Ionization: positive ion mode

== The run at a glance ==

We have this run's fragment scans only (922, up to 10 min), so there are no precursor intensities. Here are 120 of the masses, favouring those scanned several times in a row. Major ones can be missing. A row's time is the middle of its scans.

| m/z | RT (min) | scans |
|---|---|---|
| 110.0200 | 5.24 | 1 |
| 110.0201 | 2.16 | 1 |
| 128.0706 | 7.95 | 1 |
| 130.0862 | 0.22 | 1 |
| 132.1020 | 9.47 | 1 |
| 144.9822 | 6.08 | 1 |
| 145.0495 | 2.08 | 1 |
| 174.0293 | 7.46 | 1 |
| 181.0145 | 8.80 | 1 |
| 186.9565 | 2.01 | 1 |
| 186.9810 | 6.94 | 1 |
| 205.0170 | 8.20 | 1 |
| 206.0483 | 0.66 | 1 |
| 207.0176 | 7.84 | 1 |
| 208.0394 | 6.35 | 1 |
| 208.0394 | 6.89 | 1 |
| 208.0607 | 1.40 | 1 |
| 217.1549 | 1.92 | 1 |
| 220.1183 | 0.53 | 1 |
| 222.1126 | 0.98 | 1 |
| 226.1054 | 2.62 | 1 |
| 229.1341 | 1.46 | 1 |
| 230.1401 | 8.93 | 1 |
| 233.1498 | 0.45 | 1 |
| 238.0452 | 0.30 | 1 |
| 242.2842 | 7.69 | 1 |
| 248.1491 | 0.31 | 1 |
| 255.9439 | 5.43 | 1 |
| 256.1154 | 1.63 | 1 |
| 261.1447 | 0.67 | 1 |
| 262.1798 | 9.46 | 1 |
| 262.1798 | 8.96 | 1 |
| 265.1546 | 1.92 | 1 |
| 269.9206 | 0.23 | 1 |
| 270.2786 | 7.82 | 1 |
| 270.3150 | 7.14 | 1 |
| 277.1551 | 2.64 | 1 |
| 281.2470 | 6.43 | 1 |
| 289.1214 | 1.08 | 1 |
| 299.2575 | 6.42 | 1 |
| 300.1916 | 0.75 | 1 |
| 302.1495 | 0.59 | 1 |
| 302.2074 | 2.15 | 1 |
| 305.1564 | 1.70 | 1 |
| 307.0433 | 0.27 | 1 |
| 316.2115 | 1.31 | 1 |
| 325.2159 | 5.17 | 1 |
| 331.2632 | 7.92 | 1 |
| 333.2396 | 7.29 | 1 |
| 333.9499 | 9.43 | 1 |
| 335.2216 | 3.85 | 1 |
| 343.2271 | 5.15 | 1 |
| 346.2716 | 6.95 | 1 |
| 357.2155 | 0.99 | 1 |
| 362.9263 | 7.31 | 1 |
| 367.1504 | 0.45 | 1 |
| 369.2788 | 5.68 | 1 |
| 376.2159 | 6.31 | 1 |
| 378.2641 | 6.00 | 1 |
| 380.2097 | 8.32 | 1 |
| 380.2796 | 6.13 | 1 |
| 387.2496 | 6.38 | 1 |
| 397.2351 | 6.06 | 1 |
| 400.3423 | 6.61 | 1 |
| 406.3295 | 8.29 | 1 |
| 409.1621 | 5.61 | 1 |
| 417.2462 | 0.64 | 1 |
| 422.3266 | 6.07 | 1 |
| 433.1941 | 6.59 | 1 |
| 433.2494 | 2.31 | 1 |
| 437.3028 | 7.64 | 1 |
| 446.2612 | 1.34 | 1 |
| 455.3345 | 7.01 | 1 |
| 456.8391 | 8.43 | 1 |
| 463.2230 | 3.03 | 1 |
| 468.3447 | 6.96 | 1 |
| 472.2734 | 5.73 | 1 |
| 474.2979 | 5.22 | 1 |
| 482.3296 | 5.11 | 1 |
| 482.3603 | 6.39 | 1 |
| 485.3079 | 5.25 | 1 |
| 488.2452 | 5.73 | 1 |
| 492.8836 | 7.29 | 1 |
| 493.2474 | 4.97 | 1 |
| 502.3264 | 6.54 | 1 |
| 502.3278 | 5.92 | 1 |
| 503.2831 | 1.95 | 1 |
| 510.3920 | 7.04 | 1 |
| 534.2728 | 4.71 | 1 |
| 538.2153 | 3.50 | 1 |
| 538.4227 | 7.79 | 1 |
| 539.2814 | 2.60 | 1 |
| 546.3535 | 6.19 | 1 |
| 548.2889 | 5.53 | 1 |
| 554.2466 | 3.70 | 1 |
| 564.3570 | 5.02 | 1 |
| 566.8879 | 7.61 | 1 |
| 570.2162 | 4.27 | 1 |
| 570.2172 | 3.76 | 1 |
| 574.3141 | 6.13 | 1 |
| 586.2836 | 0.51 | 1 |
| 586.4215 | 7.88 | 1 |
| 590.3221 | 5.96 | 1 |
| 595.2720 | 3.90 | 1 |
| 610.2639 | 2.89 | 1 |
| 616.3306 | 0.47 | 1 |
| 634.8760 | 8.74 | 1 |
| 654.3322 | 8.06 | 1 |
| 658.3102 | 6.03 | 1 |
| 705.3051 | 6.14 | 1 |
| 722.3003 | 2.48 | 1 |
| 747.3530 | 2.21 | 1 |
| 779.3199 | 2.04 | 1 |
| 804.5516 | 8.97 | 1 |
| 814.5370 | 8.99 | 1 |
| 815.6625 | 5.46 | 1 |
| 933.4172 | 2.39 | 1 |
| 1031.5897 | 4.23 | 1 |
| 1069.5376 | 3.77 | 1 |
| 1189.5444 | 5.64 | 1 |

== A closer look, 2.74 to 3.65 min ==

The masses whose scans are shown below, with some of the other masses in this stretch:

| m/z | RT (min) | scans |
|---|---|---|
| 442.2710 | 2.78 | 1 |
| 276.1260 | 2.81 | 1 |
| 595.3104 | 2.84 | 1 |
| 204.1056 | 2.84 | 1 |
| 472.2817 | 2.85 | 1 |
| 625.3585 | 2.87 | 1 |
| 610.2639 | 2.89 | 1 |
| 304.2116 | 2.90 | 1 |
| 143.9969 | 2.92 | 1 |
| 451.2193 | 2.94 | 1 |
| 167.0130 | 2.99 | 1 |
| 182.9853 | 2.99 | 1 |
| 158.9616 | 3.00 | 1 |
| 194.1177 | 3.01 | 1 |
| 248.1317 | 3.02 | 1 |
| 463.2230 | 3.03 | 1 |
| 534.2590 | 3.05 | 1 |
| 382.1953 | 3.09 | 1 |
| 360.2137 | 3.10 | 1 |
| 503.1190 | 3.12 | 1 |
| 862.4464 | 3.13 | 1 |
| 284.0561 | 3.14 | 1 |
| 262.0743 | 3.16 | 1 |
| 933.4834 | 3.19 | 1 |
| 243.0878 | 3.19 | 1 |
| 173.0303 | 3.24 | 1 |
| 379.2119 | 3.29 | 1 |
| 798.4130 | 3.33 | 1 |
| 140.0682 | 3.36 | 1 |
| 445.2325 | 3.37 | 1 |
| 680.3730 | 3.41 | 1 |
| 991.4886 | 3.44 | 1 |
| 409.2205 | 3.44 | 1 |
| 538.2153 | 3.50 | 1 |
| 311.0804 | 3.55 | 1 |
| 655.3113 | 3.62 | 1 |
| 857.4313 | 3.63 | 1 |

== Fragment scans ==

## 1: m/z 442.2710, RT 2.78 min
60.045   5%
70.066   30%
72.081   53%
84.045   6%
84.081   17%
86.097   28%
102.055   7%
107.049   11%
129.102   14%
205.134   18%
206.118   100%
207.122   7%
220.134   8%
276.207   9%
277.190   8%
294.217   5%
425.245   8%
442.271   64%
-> Likely formula C25H35N3O4 ([M+H]+, ion C25H36N3O4+). Class: Phenols.
Peaks: 60.045 C2H6NO+ | 70.066 C4H8N+ | 72.081 C4H10N+ | 84.045 C4H6NO+ | 84.081 C5H10N+ | 86.097 C5H12N+ | 102.055 C4H8NO2+ | 107.049 C7H7O+ | 129.102 C6H13N2O+ | 205.134 C12H17N2O+ | 206.118 C12H16NO2+ | 220.134 C13H18NO2+ | 276.207 C16H26N3O+ | 277.190 C16H25N2O2+ | 294.217 C16H28N3O2+ | 425.245 C25H33N2O4+ | 442.271 precursor
Possible structures for C25H35N3O4 [M+H]+ (probability): NCCCCN(CCCNC(=O)CCc1ccc(O)cc1)C(=O)CCc1ccc(O)cc1 (in silico) (0.17) | O=C(CCc1ccc(O)cc1)NCCCCNCCCNC(=O)CCc1ccc(O)cc1 (in silico) (0.03) | none of these (0.80)

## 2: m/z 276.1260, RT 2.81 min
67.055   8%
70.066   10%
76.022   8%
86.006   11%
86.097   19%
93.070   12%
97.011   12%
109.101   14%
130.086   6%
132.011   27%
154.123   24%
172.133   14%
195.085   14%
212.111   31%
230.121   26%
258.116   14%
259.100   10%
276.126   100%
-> Tentatively 2-(7-carboxyheptyl)-1,3-thiazolidine-4-carboxylic acid, O=C(O)CCCCCCCC1NC(C(=O)O)CS1 (C12H21NO4S, [M+H]+). Class: Carboxylic acids and derivatives.
Peaks: 67.055 C5H7+ | 70.066 C4H8N+ | 76.022 C2H6NS+ | 86.006 C3H4NS+ | 86.097 C5H12N+ | 93.070 C7H9+ | 97.011 C5H5S+ | 109.101 C8H13+ | 130.086 C6H12NO2+ | 132.011 C4H6NO2S+ | 154.123 C9H16NO+ | 172.133 C9H18NO2+ | 195.085 C11H15OS+ | 212.111 C11H18NOS+ | 230.121 C11H20NO2S+ | 258.116 C12H20NO3S+ | 259.100 C12H19O4S+ | 276.126 precursor
Possible structures for C12H21NO4S [M+H]+ (probability): 2-(7-carboxyheptyl)-1,3-thiazolidine-4-carboxylic acid, O=C(O)CCCCCCCC1NC(C(=O)O)CS1 (0.68) | none of these (0.32)

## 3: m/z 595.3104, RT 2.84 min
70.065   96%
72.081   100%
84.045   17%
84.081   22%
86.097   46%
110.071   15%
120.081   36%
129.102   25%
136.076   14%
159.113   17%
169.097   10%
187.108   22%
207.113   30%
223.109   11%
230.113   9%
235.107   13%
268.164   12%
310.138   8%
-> Likely formula C27H42N6O9 ([M+H]+, ion C27H43N6O9+). Class: Polypeptides.
Peaks: 70.065 C4H8N+ | 72.081 C4H10N+ | 84.045 C4H6NO+ | 84.081 C5H10N+ | 86.097 C5H12N+ | 110.071 C5H8N3+ | 120.081 C8H10N+ | 129.102 C6H13N2O+ | 136.076 C8H10NO+ | 159.113 C7H15N2O2+ | 169.097 C8H13N2O2+ | 187.108 C8H15N2O3+ | 207.113 C11H15N2O2+ | 223.109 C11H15N2O3+ | 230.113 C9H16N3O4+ | 235.107 C12H15N2O3+

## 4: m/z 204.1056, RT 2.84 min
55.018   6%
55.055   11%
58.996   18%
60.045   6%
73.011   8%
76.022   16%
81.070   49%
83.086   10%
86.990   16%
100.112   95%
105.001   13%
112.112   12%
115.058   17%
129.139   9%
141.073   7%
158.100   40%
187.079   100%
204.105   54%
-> Likely formula C9H17NO2S ([M+H]+, ion C9H18NO2S+). Class: Carboxylic acids and derivatives.
Peaks: 55.018 C3H3O+ | 55.055 C4H7+ | 58.996 C2H3S+ | 60.045 C2H6NO+ | 73.011 C3H5S+ | 76.022 C2H6NS+ | 81.070 C6H9+ | 83.086 C6H11+ | 86.990 C3H3OS+ | 100.112 C6H14N+ | 105.001 C3H5O2S+ | 112.112 C7H14N+ | 115.058 C6H11S+ | 141.073 C8H13S+ | 158.100 C8H16NS+ | 187.079 C9H15O2S+ | 204.105 precursor
Possible structures for C9H17NO2S [M+H]+ (probability): 2-pentyl-1,3-thiazolidine-4-carboxylic acid, CCCCCC1NC(C(=O)O)CS1 (0.27) | 2-pentan-2-yl-1,3-thiazolidine-4-carboxylic acid, CCCC(C)C1NC(C(=O)O)CS1 (0.12) | CC(C)CCC1NC(C(=O)O)CS1 (in silico) (0.04) | CCC(C)CC1NC(C(=O)O)CS1 (in silico) (0.03) | none of these (0.54)

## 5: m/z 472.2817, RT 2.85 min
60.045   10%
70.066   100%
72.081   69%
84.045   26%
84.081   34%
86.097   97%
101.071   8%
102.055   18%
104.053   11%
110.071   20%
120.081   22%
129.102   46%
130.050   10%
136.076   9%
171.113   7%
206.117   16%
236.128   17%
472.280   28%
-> Ion formula C26H38N3O5+; adduct and structure open. Class: Phenols. This scan alone may not settle the call.
Peaks: 60.045 C2H6NO+ | 70.066 C4H8N+ | 72.081 C4H10N+ | 84.045 C4H6NO+ | 84.081 C5H10N+ | 86.097 C5H12N+ | 101.071 C4H9N2O+ | 102.055 C4H8NO2+ | 110.071 C5H8N3+ | 120.081 C8H10N+ | 129.102 C6H13N2O+ | 130.050 C5H8NO3+ | 136.076 C8H10NO+ | 171.113 C8H15N2O2+ | 206.117 C12H16NO2+ | 236.128 C13H18NO3+ | 472.280 precursor

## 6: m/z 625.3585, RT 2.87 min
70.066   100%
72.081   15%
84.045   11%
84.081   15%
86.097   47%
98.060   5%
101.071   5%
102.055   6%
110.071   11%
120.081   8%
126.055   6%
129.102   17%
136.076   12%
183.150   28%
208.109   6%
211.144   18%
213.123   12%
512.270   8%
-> Likely formula C29H48N6O9 ([M+H]+, ion C29H49N6O9+). Class: Polypeptides.
Peaks: 70.066 C4H8N+ | 72.081 C4H10N+ | 84.045 C4H6NO+ | 84.081 C5H10N+ | 86.097 C5H12N+ | 98.060 C5H8NO+ | 101.071 C4H9N2O+ | 102.055 C4H8NO2+ | 110.071 C5H8N3+ | 120.081 C8H10N+ | 126.055 C6H8NO2+ | 129.102 C6H13N2O+ | 136.076 C8H10NO+ | 183.150 C10H19N2O+ | 208.109 C10H14N3O2+ | 211.144 C11H19N2O2+ | 213.123 C10H17N2O3+ | 512.270 C23H38N5O8+

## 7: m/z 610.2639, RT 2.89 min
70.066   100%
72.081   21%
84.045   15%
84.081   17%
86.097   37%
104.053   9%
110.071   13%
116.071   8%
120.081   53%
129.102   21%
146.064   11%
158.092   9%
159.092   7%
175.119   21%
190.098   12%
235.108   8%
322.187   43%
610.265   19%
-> Ion formula C26H40N7O8S+; adduct and structure open. Class: Polypeptides.
Peaks: 70.066 C4H8N+ | 72.081 C4H10N+ | 84.045 C4H6NO+ | 84.081 C5H10N+ | 86.097 C5H12N+ | 104.053 C4H10NS+ | 110.071 C5H8N3+ | 116.071 C5H10NO2+ | 120.081 C8H10N+ | 129.102 C6H13N2O+ | 146.064 C6H12NOS+ | 158.092 C6H12N3O2+ | 159.092 C10H11N2+ | 175.119 C6H15N4O2+ | 190.098 C10H12N3O+ | 235.108 C12H15N2O3+ | 610.265 precursor

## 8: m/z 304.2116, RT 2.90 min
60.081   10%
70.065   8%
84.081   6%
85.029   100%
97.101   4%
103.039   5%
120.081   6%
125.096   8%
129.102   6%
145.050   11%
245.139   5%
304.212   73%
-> Level 3: CAR 8:0;O | C15H29NO5 | [M+H]+.
Peaks: 60.081 C3H10N+ | 70.065 C4H8N+ | 84.081 C5H10N+ | 85.029 C4H5O2+ | 97.101 C7H13+ | 103.039 C4H7O3+ | 120.081 C8H10N+ | 125.096 C8H13O+ | 145.050 C6H9O4+ | 245.139 C12H21O5+ | 304.212 precursor

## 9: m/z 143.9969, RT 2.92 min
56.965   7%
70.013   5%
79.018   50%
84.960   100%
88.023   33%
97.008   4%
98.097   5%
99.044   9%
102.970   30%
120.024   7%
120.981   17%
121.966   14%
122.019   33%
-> Reads as inorganic or metal-containing ion. This scan alone may not settle the call.

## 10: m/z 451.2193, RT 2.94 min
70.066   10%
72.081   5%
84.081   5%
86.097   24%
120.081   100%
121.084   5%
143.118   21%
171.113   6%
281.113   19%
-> Likely formula C21H30N4O7 ([M+H]+, ion C21H31N4O7+). Class: Polypeptides.
Peaks: 70.066 C4H8N+ | 72.081 C4H10N+ | 84.081 C5H10N+ | 86.097 C5H12N+ | 120.081 C8H10N+ | 143.118 C7H15N2O+ | 171.113 C8H15N2O2+ | 281.113 C13H17N2O5+

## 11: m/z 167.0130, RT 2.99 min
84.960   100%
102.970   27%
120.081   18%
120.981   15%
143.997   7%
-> Reads as calcium adduct ion (CaC5H7N2O2+).

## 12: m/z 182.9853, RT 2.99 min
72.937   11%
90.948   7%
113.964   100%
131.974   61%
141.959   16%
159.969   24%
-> Reads as inorganic or metal-containing ion.

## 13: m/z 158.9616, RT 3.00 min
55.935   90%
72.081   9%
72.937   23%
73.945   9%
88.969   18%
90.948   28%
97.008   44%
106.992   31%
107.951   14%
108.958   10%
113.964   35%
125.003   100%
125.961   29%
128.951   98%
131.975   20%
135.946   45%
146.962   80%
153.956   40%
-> Reads as salt cluster ion.

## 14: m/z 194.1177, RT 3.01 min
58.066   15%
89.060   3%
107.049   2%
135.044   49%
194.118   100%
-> Tentatively (4-carboxyphenyl)methyl-trimethylazanium, C[N+](C)(C)Cc1ccc(C(=O)O)cc1 (C11H16NO2, [M]+).
Peaks: 58.066 C3H8N+ | 107.049 C7H7O+ | 135.044 C8H7O2+ | 194.118 precursor
Possible structures for C11H16NO2 [M]+ (probability): (4-carboxyphenyl)methyl-trimethylazanium, C[N+](C)(C)Cc1ccc(C(=O)O)cc1 (0.58) | (3-carboxyphenyl)methyl-trimethylazanium, C[N+](C)(C)Cc1cccc(C(=O)O)c1 (0.06) | none of these (0.36)

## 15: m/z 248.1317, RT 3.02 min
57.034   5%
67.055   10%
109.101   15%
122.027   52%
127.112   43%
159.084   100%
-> Likely formula C11H21NO3S ([M+H]+, ion C11H22NO3S+). Class: Carboxylic acids and derivatives.
Peaks: 57.034 C3H5O+ | 67.055 C5H7+ | 109.101 C8H13+ | 122.027 C3H8NO2S+ | 127.112 C8H15O+ | 159.084 C8H15OS+
Possible structures for C11H21NO3S [M+H]+ (probability): CCCCCC(=O)CCSCC(N)C(=O)O (in silico) (0.10) | none of these (0.90)

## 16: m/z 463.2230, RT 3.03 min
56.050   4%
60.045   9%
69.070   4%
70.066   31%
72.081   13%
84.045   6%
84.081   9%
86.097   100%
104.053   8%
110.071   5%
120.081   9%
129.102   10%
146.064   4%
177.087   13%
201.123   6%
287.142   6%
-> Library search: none. Candidate ion formulas, none certain: C27H31N2O5+, score 0.53. The first would be C27H30N2O5 as [M+H]+. Under C27H31N2O5+: peaks explained: 287.142 C21H19O+, 201.123 C9H17N2O3+, 177.087 C6H13N2O4+, 129.102 C6H13N2O+, 120.081 C8H10N+, 86.097 C5H12N+, 84.081 C5H10N+, 84.045 C4H6NO+, 72.081 C4H10N+, 70.066 C4H8N+, 69.070 C5H9+, 60.045 C2H6NO+, 56.050 C3H6N+.

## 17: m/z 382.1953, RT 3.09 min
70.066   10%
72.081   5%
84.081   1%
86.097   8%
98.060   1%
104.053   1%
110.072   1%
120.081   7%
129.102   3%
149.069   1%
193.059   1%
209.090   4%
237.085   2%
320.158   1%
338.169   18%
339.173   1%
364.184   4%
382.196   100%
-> Likely formula C16H29N3O6 ([M+Na]+, ion C16H29N3NaO6+). Another ion of the same compound would help confirm this.
Peaks: 70.066 C4H8N+ | 72.081 C4H10N+ | 84.081 C5H10N+ | 86.097 C5H12N+ | 98.060 C5H8NO+ | 110.072 C5H8N3+ | 120.081 C8H10N+ | 129.102 C6H13N2O+ | 149.069 C6H10N2NaO+ | 193.059 C7H10N2NaO3+ | 209.090 C8H14N2NaO3+ | 237.085 C9H14N2NaO4+ | 320.158 C14H23N3NaO4+ | 338.169 C14H25N3NaO5+ | 364.184 C16H27N3NaO5+ | 382.196 precursor

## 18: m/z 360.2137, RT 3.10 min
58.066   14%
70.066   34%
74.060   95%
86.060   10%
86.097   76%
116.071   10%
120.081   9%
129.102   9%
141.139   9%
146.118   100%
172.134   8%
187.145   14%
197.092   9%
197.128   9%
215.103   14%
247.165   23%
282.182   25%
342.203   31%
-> Comes out with scan 17, and the two masses fit one molecule, C16H29N3O6, as [M+Na]+ there and [M+H]+ here. That would make the ion C16H30N3O6+.
Peaks: 58.066 C3H8N+ | 70.066 C4H8N+ | 74.060 C3H8NO+ | 86.060 C4H8NO+ | 86.097 C5H12N+ | 116.071 C5H10NO2+ | 120.081 C8H10N+ | 129.102 C6H13N2O+ | 141.139 C8H17N2+ | 146.118 C7H16NO2+ | 172.134 C9H18NO2+ | 187.145 C9H19N2O2+ | 197.092 C9H13N2O3+ | 197.128 C10H17N2O2+ | 215.103 C9H15N2O4+ | 247.165 C11H23N2O4+ | 282.182 C14H24N3O3+ | 342.203 C16H28N3O5+

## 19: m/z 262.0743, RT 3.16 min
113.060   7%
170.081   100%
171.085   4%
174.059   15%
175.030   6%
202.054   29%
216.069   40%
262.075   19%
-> Tentative composition C10H16NO5S+. Class: Carboxylic acids and derivatives.
Peaks: 113.060 C6H9O2+ | 170.081 C8H12NO3+ | 174.059 C7H12NO2S+ | 202.054 C8H12NO3S+ | 216.069 C9H14NO3S+ | 262.075 precursor

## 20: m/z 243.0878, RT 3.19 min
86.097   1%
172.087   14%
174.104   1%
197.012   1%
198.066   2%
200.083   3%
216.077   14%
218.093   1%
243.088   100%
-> lumichrome, Cc1cc2nc3[nH]c(=O)[nH]c(=O)c3nc2cc1C; C12H10N4O2, [M+H]+. No standard was run. Class: Pteridines and derivatives.
Peaks: 172.087 C10H10N3+ | 198.066 C11H8N3O+ | 200.083 C11H10N3O+ | 216.077 C11H10N3O2+ | 243.088 precursor
Possible structures for C12H10N4O2 [M+H]+ (probability): lumichrome, Cc1cc2nc3[nH]c(=O)[nH]c(=O)c3nc2cc1C (0.95) | none of these (0.05)

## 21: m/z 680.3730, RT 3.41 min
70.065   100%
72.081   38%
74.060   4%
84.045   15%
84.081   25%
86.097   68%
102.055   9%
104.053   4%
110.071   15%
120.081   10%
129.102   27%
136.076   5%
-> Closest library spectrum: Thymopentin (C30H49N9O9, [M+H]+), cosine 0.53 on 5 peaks; too weak to name it. Formula: undetermined. Fragments with one fitting formula: 129.102 C6H13N2O+, 120.081 C8H10N+, 110.071 C5H8N3+, 102.055 C4H8NO2+, 86.097 C5H12N+, 84.081 C5H10N+, 84.045 C4H6NO+, 72.081 C4H10N+, 70.065 C4H8N+. Possible markers: 110.071 (histidine immonium), 86.097 (leucine or isoleucine immonium), 84.081 (lysine or pipecolate immonium).

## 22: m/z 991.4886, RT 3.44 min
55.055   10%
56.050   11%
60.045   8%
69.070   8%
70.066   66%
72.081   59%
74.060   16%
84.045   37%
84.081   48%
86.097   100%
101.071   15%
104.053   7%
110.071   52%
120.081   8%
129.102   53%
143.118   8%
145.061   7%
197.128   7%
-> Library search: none. Formula: undetermined. Fragments with one fitting formula: 145.061 C5H9N2O3+, 143.118 C7H15N2O+, 129.102 C6H13N2O+, 120.081 C8H10N+, 110.071 C5H8N3+, 101.071 C4H9N2O+, 86.097 C5H12N+, 84.081 C5H10N+, 84.045 C4H6NO+, 74.060 C3H8NO+, 72.081 C4H10N+, 70.066 C4H8N+, 69.070 C5H9+, 60.045 C2H6NO+, 56.050 C3H6N+, 55.055 C4H7+. Possible markers: 110.071 (histidine immonium), 86.097 (leucine or isoleucine immonium), 84.081 (lysine or pipecolate immonium).

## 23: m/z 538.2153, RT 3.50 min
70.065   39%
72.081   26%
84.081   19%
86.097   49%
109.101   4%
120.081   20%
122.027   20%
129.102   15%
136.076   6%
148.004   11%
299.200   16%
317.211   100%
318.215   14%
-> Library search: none. Formula: undetermined. Fragments with one fitting formula: 136.076 C8H10NO+, 129.102 C6H13N2O+, 120.081 C8H10N+, 86.097 C5H12N+, 84.081 C5H10N+, 72.081 C4H10N+, 70.065 C4H8N+. Possible markers: 120.081 (phenylalanine immonium), 86.097 (leucine or isoleucine immonium), 84.081 (lysine or pipecolate immonium).

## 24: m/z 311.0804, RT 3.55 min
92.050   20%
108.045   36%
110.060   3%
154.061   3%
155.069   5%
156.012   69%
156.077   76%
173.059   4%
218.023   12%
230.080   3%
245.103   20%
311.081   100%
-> Putatively Sulfadimethoxine (C12H14N4O4S, [M+H]+): COc1cc(NS(=O)(=O)c2ccc(N)cc2)nc(OC)n1 Could also be Sulfadoxine (COc1ncnc(NS(=O)(=O)c2ccc(N)cc2)c1OC). Compound class: Benzenoids / Benzene and substituted derivatives.
Peaks: 92.050 C6H6N+ | 108.045 C6H6NO+ | 110.060 C6H8NO+ | 154.061 C6H8N3O2+ | 156.012 C6H6NO2S+ | 156.077 C6H10N3O2+ | 218.023 C6H8N3O4S+ | 245.103 C12H13N4O2+ | 311.081 precursor

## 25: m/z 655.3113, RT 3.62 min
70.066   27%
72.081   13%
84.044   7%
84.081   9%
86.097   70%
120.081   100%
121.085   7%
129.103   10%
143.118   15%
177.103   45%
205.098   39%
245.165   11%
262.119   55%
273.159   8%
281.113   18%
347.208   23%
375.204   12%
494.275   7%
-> [M+H]+ of C32H42N6O9; a weak lead is CC(C)CC(NC(=O)CNC(=O)C(Cc1ccccc1)NC(=O)CN)C(=O)NC(Cc1ccccc1)C(=O)NC(CC(=O)O)C(=O)O or something close to it. Class: Polypeptides.
Peaks: 70.066 C4H8N+ | 72.081 C4H10N+ | 84.044 C4H6NO+ | 84.081 C5H10N+ | 86.097 C5H12N+ | 120.081 C8H10N+ | 129.103 C6H13N2O+ | 143.118 C7H15N2O+ | 177.103 C10H13N2O+ | 205.098 C11H13N2O2+ | 245.165 C15H21N2O+ | 262.119 C13H16N3O3+ | 273.159 C16H21N2O2+ | 281.113 C13H17N2O5+ | 375.204 C19H27N4O4+
Possible structures for C32H42N6O9 [M+H]+ (probability): CC(C)CC(NC(=O)CNC(=O)C(Cc1ccccc1)NC(=O)CN)C(=O)NC(Cc1ccccc1)C(=O)NC(CC(=O)O)C(=O)O (0.35) | CCC(C)C(NC(=O)CNC(=O)C(Cc1ccccc1)NC(=O)CN)C(=O)NC(Cc1ccccc1)C(=O)NC(CC(=O)O)C(=O)O (in silico) (0.03) | none of these (0.62)

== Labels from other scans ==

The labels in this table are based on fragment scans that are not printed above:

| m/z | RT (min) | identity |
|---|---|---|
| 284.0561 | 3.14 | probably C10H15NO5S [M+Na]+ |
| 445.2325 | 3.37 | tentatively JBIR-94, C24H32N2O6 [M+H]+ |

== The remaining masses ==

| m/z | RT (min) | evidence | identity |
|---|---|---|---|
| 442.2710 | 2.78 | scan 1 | probably C25H35N3O4 [M+H]+ |
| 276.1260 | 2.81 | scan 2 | tentatively 2-(7-carboxyheptyl)-1,3-thiazolidine-4-carboxylic acid, C12H21NO4S [M+H]+ |
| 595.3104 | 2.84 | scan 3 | probably C27H42N6O9 [M+H]+ |
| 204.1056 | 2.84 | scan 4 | probably C9H17NO2S [M+H]+ |
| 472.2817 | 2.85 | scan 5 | probably C26H38N3O5+ |
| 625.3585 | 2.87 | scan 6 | probably C29H48N6O9 [M+H]+ |
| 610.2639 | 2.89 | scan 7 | C26H40N7O8S+ |
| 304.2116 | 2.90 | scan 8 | CAR 8:0;O, C15H29NO5 [M+H]+ |
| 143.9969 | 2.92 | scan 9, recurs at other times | probably an inorganic or metal-containing ion (perhaps background, or a peak's tail) |
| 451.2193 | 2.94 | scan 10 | probably C21H30N4O7 [M+H]+ |
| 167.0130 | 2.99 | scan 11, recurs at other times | probably a calcium adduct ion (perhaps background, or a peak's tail) |
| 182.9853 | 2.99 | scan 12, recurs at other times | probably an inorganic or metal-containing ion (perhaps background, or a peak's tail) |
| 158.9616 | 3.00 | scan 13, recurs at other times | probably a salt cluster ion (perhaps background, or a peak's tail) |
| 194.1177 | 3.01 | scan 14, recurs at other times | tentatively (4-carboxyphenyl)methyl-trimethylazanium, C11H16NO2 [M]+, usually a lab contaminant (perhaps background, or a peak's tail) |
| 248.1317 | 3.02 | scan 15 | probably C11H21NO3S [M+H]+ |
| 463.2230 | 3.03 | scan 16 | unknown |
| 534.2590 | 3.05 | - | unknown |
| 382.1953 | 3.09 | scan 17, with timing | probably [M+Na]+ of the molecule that gives 360.2137 (C16H29N3O6) |
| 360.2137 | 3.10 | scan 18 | probably C16H29N3O6 [M+H]+ |
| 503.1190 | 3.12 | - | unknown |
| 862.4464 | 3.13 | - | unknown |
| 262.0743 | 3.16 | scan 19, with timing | probably [M+H]+ of the molecule that gives 284.0561 (C10H15NO5S) |
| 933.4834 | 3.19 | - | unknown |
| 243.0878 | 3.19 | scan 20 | lumichrome, C12H10N4O2 [M+H]+ |
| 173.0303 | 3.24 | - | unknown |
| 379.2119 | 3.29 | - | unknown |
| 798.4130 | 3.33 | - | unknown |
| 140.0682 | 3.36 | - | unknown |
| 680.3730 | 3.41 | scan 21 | unknown |
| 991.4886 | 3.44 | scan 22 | unknown |
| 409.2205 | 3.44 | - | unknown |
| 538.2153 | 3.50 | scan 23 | unknown |
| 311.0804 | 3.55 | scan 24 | putatively Sulfadimethoxine or an isomer, C12H14N4O4S [M+H]+, often an added standard |
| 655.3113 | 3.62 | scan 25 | tentatively CC(C)CC(NC(=O)CNC(=O)C(Cc1ccccc1)NC(=O)CN)C(=O)NC(Cc1ccccc1)C(=O)NC(CC(=O)O)C(=O)O or an isomer, C32H42N6O9 [M+H]+ |
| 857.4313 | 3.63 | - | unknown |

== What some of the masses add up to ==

- At 3.10 min, 2 masses probably come from one molecule, C16H29N3O6: 360.2137 [M+H]+ and 382.1953 [M+Na]+.
- At 3.14 min, 2 masses probably come from one molecule, C10H15NO5S: 284.0561 [M+Na]+ and 262.0743 [M+H]+.